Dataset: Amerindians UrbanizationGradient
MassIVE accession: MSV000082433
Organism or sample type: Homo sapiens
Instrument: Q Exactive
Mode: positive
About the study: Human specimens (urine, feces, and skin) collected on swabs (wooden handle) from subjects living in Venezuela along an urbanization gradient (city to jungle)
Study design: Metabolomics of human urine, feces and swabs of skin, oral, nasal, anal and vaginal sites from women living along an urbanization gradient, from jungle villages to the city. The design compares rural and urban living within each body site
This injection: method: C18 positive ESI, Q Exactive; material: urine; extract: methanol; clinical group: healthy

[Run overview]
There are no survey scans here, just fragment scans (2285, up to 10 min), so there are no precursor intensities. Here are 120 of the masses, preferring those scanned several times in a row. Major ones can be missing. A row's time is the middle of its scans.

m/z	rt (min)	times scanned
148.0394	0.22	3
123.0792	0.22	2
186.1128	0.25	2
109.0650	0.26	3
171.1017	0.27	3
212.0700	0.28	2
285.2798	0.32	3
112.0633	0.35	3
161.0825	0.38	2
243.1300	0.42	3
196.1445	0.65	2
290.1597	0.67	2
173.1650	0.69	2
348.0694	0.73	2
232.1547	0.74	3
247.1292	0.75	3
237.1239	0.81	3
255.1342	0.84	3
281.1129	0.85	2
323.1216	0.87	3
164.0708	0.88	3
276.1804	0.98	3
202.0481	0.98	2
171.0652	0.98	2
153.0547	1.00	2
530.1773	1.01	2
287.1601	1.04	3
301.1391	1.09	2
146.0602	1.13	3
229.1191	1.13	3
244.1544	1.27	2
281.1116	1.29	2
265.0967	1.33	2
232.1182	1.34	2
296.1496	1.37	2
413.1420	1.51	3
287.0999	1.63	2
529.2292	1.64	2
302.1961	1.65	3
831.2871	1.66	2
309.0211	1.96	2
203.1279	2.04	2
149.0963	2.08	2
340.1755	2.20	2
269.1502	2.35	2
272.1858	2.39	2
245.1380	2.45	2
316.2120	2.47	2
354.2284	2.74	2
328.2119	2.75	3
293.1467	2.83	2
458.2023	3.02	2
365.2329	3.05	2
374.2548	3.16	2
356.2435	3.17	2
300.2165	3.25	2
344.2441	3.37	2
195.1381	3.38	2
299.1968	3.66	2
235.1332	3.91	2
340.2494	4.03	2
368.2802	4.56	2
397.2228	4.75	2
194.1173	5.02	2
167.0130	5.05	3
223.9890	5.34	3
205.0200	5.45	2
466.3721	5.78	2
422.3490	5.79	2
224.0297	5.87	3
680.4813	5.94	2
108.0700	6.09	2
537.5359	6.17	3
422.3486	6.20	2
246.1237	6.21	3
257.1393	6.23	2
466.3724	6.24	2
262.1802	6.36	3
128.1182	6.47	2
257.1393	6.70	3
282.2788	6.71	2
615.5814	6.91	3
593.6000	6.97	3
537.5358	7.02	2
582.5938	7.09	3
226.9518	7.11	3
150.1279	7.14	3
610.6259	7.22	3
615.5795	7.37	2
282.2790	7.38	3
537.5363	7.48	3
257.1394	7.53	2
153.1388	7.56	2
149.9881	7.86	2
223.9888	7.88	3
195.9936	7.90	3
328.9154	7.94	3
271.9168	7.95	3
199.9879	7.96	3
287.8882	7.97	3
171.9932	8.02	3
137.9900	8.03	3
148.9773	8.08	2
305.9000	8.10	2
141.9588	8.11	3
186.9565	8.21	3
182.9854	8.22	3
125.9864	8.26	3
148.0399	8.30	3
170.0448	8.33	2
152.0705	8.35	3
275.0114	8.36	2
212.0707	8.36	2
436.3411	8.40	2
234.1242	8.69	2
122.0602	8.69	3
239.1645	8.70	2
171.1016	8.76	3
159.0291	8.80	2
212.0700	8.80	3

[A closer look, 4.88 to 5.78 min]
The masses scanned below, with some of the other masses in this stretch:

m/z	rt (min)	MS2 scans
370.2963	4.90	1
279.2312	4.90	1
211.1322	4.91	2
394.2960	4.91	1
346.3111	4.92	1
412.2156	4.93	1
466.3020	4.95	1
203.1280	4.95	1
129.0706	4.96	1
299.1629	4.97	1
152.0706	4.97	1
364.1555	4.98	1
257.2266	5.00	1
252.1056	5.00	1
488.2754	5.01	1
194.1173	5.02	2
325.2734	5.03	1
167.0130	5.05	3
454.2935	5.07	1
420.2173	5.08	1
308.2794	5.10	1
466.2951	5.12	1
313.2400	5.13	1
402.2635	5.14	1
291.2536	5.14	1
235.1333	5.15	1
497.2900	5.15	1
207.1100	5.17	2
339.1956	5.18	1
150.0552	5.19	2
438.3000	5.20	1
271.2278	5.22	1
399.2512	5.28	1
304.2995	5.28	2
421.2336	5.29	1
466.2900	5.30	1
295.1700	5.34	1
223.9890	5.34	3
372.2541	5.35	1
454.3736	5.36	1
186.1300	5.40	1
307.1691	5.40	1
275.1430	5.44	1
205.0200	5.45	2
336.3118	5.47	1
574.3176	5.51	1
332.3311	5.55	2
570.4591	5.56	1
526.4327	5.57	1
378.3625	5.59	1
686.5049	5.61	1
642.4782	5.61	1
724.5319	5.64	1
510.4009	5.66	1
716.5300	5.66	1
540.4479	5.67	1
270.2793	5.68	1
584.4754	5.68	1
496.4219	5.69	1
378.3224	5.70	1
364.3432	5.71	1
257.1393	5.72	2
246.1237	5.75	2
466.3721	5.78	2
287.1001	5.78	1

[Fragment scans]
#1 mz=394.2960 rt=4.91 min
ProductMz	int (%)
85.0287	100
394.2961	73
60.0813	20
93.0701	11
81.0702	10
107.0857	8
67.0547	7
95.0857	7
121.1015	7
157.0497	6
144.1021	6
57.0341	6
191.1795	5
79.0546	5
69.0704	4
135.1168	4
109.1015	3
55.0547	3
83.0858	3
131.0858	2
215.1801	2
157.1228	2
Assigned product ions: 85.0287 C4H5O2+, 60.0813 C3H10N+. Composition C23H40NO4+; not identified further. (p = 1.00) Likely class: Fatty Acyls.

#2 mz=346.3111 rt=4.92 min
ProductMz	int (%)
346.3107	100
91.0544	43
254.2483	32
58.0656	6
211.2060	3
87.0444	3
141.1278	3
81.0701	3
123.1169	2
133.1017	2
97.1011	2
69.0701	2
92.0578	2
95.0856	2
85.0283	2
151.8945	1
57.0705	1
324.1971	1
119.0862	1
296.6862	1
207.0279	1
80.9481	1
Assigned product ions: 254.2483 C16H32NO+, 211.2060 C14H27O+, 91.0544 C7H7+, 58.0656 C3H8N+. Likely formula C23H40NO ([M]+, ion C23H40NO+). (p = 0.86). Likely class: Benzene and substituted derivatives.
Ranked candidates for C23H40NO [M]+: CC(=O)CCCCCCCCCCCC[N+](C)(C)Cc1ccccc1 6% | CCCCCCCCCCCC(=O)CC[N+](C)(C)Cc1ccccc1 (in silico) 4% | CCCCCCCCC(=O)CCCCC[N+](C)(C)Cc1ccccc1 (in silico) 3% | none of these 87%

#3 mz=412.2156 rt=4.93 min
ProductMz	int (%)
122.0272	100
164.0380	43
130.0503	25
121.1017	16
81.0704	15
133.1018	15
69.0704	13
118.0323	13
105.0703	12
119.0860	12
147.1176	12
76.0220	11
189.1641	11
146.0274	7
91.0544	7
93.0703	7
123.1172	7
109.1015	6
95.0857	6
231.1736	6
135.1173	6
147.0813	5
Peaks explained: 164.0380 C5H10NO3S+, 130.0503 C5H8NO3+, 122.0272 C3H8NO2S+, 121.1017 C9H13+. Likely formula C21H33NO5S ([M+H]+, ion C21H34NO5S+). (p = 0.92). Likely class: Carboxylic acids and derivatives.
Ranked candidates for C21H33NO5S [M+H]+: CCCCCCCC=CC=CC=CC(CC(=O)O)SCC(NC(C)=O)C(=O)O (in silico) 14% | CCCCCC=CC=CC=CC(CCCC(=O)O)SCC(NC(C)=O)C(=O)O (in silico) 3% | none of these 83%

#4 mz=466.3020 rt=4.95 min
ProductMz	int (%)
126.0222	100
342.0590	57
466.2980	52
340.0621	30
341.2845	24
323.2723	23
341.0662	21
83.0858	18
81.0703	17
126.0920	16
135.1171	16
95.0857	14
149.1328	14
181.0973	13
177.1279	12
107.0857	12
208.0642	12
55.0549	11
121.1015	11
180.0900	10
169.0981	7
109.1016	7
Taurolithocholic acid, CC(CCC(=O)NCCS(=O)(=O)O)C1CCC2C3CCC4CC(O)CCC4(C)C3CCC12C or a close isomer (C26H45NO5S, [M+H-H2O]+). (p = 0.93). Likely class: Steroids and steroid derivatives.
Ranked candidates for C26H45NO5S [M+H-H2O]+: Taurolithocholic acid, CC(CCC(=O)NCCS(=O)(=O)O)C1CCC2C3CCC4CC(O)CCC4(C)C3CCC12C 46% | CC(CCC(=O)NCCS(=O)(=O)O)C1CCC2C3CCC4CC(O)CCC4(C)C3CC(C)C12 3% | none of these 51%

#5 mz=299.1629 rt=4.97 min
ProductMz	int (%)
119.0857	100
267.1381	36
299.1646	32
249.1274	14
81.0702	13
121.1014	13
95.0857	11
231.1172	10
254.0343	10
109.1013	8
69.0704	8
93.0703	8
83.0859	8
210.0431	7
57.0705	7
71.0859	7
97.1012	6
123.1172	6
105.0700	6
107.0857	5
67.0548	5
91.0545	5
Ion formula probably C17H24NaO3+. This ion alone may not settle the call. (p = 0.51)

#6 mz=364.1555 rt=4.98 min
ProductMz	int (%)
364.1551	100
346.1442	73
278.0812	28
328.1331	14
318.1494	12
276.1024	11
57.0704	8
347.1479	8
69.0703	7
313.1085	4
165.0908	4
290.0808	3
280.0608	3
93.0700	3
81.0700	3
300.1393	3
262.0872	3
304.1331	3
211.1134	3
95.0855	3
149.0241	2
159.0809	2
Fragments: 346.1442 C22H20NO3+, 328.1331 C22H18NO2+, 318.1494 C21H20NO2+, 278.0812 C17H12NO3+, 276.1024 C18H14NO2+, 57.0704 C4H9+. Composition C22H22NO4+; not identified further. (p = 0.93)

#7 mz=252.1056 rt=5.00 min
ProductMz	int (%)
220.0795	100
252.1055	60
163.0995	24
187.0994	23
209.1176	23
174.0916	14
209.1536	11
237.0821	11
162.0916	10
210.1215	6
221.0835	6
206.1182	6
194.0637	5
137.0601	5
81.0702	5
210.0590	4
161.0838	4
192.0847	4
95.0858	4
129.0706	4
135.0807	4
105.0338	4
Losses from the precursor: CH4O to 220.0795. Fragment formulas: 220.0795 C12H14NOS+, 206.1182 C12H16NO2+, 174.0916 C11H12NO+, 162.0916 C10H12NO+. Ion formula probably C13H18NO2S+. (p = 0.51)

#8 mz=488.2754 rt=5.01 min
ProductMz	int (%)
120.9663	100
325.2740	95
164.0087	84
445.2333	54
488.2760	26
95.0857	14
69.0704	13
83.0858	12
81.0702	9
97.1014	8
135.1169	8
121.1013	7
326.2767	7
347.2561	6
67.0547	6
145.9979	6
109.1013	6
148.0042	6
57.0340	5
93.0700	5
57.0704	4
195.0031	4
Fragments: 445.2333 C20H39NaO7P+, 325.2740 C20H37O3+, 164.0087 C2H8NNaO4P+, 95.0857 C7H11+. Composition C22H44NNaO7P+; not identified further. (p = 0.98) Likely class: Glycerophospholipids.

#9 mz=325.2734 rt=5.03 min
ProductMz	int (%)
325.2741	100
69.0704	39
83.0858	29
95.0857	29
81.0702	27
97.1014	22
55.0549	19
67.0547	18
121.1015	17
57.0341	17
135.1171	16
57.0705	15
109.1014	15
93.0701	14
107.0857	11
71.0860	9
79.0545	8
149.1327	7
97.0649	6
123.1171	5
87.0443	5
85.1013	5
Fragments: 95.0857 C7H11+, 83.0858 C6H11+, 69.0704 C5H9+. Likely formula C20H38O4 ([M+H-H2O]+, ion C20H37O3+). (p = 0.91) Likely class: Glycerolipids.

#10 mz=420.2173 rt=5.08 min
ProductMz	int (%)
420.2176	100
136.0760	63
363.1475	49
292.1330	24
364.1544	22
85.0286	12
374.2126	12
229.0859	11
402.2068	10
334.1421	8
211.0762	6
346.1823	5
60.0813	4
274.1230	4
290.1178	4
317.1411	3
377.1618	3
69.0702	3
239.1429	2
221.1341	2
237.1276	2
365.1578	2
Losses from the precursor: H2O to 402.2068, CH2O2 to 374.2126, C4H8 to 364.1544. Assigned product ions: 292.1330 C19H18NO2+, 136.0760 C8H10NO+. Likely formula C26H29NO4 ([M+H]+, ion C26H30NO4+). (p = 0.77)

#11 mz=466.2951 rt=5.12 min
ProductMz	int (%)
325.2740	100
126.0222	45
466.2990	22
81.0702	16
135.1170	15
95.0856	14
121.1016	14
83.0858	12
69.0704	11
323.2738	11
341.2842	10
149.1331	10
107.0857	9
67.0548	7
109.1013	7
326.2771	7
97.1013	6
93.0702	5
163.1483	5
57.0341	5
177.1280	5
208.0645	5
Fragments: 325.2740 C20H37O3+, 135.1170 C10H15+, 81.0702 C6H9+. Level 3: LPE 17:1 | C22H44NO7P | [M+H]+.

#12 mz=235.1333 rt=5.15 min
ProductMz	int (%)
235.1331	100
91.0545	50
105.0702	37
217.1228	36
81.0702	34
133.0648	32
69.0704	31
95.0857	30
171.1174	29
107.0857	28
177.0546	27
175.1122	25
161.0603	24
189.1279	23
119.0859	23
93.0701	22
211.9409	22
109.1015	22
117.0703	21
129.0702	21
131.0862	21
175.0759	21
Losses from the precursor: H2O to 217.1228, CH2O2 to 189.1279, C2H4O2 to 175.1122, CH2O2 + H2O to 171.1174. Assigned ions: 105.0702 C8H9+, 91.0545 C7H7+. Likely formula C14H18O3 ([M+H]+, ion C14H19O3+). (p = 0.77)

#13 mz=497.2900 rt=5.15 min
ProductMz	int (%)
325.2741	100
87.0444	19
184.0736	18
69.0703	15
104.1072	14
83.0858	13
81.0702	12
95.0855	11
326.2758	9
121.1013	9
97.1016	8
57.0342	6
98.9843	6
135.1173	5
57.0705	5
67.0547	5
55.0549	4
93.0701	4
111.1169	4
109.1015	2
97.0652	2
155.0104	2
Assigned ions: 325.2741 C20H37O3+, 95.0855 C7H11+, 87.0444 C4H7O2+, 83.0858 C6H11+, 81.0702 C6H9+, 69.0703 C5H9+. Tentatively the lipid LPG 17:1 (C23H45O9P, [M+H]+). (p = 0.57)

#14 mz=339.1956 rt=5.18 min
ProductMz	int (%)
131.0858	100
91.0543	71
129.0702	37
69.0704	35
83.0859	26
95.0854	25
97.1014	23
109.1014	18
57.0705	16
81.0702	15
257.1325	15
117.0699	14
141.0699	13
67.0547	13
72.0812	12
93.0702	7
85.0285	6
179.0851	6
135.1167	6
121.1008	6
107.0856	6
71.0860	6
Ion formula probably C22H27O3+. (p = 0.81)

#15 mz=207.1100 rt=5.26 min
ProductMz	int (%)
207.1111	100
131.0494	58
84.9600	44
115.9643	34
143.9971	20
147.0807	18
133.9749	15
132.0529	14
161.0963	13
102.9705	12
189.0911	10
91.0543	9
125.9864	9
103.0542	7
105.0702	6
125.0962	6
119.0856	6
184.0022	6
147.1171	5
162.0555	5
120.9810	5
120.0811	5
Ion formula probably C9H16N2NaO2+. This ion alone may not settle the call. Much of the strong signal is not assigned to this ion.

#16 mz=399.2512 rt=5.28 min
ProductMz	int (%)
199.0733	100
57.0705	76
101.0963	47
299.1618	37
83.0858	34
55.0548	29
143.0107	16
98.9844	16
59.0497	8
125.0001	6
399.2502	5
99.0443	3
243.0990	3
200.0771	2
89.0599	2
Fragments: 199.0733 C6H16O5P+, 101.0963 C6H13O+, 57.0705 C4H9+. C18H39O7P, seen as [M+H]+; assigned to Tri(butoxyethyl)phosphate, CCCCOCCOP(=O)(OCCOCCCC)OCCOCCCC. (p = 0.97). Likely class: Organic phosphoric acids and derivatives.
Ranked candidates for C18H39O7P [M+H]+: Tri(butoxyethyl)phosphate, CCCCOCCOP(=O)(OCCOCCCC)OCCOCCCC 97% | none of these 3%

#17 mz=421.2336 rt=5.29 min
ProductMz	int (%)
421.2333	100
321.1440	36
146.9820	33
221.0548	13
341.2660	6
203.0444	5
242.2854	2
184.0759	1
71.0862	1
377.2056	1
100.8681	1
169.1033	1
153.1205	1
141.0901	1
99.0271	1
Elutes with scan 16, and together they fit one molecule, C18H39O7P, as [M+H]+ there and [M+Na]+ here. That would make the ion C18H39NaO7P+.
Ranked candidates for C18H39O7P [M+Na]+: Tri(butoxyethyl)phosphate, CCCCOCCOP(=O)(OCCOCCCC)OCCOCCCC 17% | none of these 83%

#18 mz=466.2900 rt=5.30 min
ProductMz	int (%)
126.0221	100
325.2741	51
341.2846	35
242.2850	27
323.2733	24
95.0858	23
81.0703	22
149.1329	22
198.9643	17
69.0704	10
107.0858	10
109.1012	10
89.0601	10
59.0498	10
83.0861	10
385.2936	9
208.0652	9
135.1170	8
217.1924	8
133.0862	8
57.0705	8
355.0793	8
Low-mass fragments fit 149.1329 C11H17+, 107.0858 C8H11+, 95.0858 C7H11+, 81.0703 C6H9+, 69.0704 C5H9+. Formula: undetermined. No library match.

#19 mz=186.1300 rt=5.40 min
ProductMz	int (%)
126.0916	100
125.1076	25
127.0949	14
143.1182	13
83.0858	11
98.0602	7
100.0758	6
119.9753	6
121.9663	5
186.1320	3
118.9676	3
Low-mass fragments fit 83.0858 C6H11+. Formula: undetermined. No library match.

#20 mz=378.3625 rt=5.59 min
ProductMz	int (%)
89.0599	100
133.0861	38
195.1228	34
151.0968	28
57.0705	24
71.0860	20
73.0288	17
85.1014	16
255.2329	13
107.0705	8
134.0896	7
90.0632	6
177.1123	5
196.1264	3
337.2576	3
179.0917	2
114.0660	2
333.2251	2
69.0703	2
Low-mass fragments fit 151.0968 C6H15O4+, 133.0861 C6H13O3+, 89.0599 C4H9O2+, 71.0860 C5H11+, 57.0705 C4H9+. Possible markers: 133.0861 (polyethylene glycol unit), 89.0599 (polyethylene glycol unit). Formula: undetermined. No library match.

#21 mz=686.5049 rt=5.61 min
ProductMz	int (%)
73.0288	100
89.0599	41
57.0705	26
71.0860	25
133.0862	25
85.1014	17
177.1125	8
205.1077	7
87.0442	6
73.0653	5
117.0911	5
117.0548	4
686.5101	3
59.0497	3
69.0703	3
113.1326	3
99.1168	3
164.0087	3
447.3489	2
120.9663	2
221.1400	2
Fragment formulas: 133.0862 C6H13O3+, 89.0599 C4H9O2+, 85.1014 C6H13+, 73.0288 C3H5O2+, 71.0860 C5H11+, 57.0705 C4H9+. Likely formula C34H68O12 ([M+NH4]+, ion C34H72NO12+). (p = 0.99). Likely class: Carboxylic acids and derivatives.
Ranked candidates for C34H68O12 [M+NH4]+: CCCCCCCCCCCCCOCCOCCOCCOCCOCCOCCOCCOCCOCCOCCC(=O)O 17% | CCCCCCCCCCCCCOCCOCCOCCOCCOCCOCCOCCOCCOCCOCCOC=O (in silico) 12% | none of these 71%

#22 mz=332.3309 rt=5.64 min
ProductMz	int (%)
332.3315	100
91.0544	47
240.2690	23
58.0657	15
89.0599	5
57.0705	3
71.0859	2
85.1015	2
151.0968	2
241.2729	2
Benzyl-dimethyl-tetradecylammonium, CCCCCCCCCCCCCC[N+](C)(C)Cc1ccccc1 or a close isomer (C23H42N, [M]+). (p = 0.96) Likely class: Benzene and substituted derivatives.

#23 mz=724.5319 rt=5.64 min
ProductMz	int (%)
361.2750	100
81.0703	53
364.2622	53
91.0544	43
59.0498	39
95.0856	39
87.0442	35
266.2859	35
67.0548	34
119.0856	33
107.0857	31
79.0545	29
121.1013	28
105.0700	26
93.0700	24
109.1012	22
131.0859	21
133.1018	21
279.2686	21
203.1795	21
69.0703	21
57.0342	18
Peaks explained: 364.2622 C18H39NO4P+, 361.2750 C23H37O3+, 81.0703 C6H9+. Lipid PE O-36:5 (C41H74NO7P, [M+H]+); chains and positions are not fixed. (p = 0.97)

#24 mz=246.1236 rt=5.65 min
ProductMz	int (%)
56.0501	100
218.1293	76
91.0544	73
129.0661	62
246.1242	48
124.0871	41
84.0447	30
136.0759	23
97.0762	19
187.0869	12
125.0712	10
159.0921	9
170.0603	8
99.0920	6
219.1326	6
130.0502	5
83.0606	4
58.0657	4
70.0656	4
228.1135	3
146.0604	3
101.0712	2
Fragments: 218.1293 C12H16N3O+, 56.0501 C3H6N+. Composition C13H16N3O2+; not identified further. (p = 0.99).
Ranked candidates for C13H15N3O2 [M+H]+: Cc1c(N(C)C=O)c(=O)n(-c2ccccc2)n1C 26% | none of these 74%

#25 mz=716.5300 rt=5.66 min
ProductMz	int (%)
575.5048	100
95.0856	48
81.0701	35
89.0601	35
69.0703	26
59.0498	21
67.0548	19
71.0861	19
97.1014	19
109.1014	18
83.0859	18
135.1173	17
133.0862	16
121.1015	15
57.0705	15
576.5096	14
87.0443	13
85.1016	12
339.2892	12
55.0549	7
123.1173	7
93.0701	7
Ranked ion formulas (unconfirmed): C39H74NO10+, score 0.69. Under C39H74NO10+: fragment formulas: 575.5048 C37H67O4+, 95.0856 C7H11+, 81.0701 C6H9+, 69.0703 C5H9+. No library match.

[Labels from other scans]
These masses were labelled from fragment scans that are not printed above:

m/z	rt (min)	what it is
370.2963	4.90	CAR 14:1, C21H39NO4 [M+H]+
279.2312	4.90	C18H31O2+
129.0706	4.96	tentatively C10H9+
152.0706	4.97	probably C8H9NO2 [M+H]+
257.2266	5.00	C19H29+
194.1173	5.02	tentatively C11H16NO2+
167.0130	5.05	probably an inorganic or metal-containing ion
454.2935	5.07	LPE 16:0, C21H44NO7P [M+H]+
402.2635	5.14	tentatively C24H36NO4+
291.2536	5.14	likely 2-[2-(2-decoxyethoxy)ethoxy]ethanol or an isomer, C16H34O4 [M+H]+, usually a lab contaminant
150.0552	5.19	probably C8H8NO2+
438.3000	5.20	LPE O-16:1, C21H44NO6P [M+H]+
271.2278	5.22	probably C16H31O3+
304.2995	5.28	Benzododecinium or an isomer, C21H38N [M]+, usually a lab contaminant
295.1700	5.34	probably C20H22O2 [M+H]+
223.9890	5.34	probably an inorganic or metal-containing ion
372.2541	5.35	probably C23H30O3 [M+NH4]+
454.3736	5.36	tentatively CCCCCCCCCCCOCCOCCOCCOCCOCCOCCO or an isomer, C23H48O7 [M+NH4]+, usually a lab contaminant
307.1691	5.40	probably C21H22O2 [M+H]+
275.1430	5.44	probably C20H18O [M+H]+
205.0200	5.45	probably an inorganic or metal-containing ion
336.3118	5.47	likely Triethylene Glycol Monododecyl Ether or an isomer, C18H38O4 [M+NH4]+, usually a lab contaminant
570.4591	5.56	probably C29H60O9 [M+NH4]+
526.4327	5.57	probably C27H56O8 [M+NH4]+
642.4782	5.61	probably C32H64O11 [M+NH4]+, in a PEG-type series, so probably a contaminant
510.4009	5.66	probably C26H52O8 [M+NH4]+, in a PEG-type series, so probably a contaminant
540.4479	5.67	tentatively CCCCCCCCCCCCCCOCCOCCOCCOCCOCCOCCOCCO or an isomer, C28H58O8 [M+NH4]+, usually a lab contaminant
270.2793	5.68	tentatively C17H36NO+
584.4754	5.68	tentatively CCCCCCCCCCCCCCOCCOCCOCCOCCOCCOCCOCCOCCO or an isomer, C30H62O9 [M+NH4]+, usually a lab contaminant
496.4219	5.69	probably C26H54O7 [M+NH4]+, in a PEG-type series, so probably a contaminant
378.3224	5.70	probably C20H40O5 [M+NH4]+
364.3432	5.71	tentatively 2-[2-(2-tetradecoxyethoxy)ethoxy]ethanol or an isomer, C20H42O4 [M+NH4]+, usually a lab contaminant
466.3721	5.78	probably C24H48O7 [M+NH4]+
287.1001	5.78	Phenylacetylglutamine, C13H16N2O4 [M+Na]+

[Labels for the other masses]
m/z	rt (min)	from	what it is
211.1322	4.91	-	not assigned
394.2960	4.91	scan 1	C23H40NO4+
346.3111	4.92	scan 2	probably C23H40NO [M]+
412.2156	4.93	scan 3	probably C21H33NO5S [M+H]+
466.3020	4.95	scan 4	Taurolithocholic acid or an isomer, C26H45NO5S [M+H-H2O]+
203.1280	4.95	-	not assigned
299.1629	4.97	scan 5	tentatively C17H24NaO3+
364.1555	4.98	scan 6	C22H22NO4+
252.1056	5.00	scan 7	tentatively C13H18NO2S+
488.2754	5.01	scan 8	C22H44NNaO7P+
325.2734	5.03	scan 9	probably C20H38O4 [M+H-H2O]+
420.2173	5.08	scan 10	probably C26H29NO4 [M+H]+
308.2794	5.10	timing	probably [M+NH4]+ of the molecule that gives 291.2536 (likely 2-[2-(2-decoxyethoxy)ethoxy]ethanol or an isomer), usually a lab contaminant
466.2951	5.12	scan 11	LPE 17:1, C22H44NO7P [M+H]+
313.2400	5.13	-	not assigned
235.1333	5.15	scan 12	probably C14H18O3 [M+H]+
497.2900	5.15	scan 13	tentatively LPG 17:1, C23H45O9P [M+H]+
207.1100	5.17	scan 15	tentatively C9H16N2NaO2+ (the spectrum may be mixed)
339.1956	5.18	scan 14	tentatively C22H27O3+
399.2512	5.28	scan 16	Tri(butoxyethyl)phosphate, C18H39O7P [M+H]+, usually a lab contaminant
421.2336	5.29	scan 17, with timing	probably [M+Na]+ of the molecule that gives 399.2512 (Tri(butoxyethyl)phosphate), usually a lab contaminant
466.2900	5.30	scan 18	not assigned
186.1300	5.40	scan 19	not assigned
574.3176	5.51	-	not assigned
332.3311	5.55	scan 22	Benzyl-dimethyl-tetradecylammonium or an isomer, C23H42N [M]+, usually a lab contaminant
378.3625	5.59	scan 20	not assigned
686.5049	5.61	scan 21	probably C34H68O12 [M+NH4]+, in a PEG-type series, so probably a contaminant
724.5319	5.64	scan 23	PE O-36:5, C41H74NO7P [M+H]+
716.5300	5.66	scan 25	not assigned
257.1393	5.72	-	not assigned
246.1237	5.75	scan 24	C13H16N3O2+

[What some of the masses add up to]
- At 5.14 min, 2 masses probably come from one molecule, likely 2-[2-(2-decoxyethoxy)ethoxy]ethanol or an isomer (C16H34O4), usually a lab contaminant: 291.2536 [M+H]+ and 308.2794 [M+NH4]+.
- At 5.28 min, 2 masses probably come from one molecule, Tri(butoxyethyl)phosphate (C18H39O7P), usually a lab contaminant: 399.2512 [M+H]+ and 421.2336 [M+Na]+.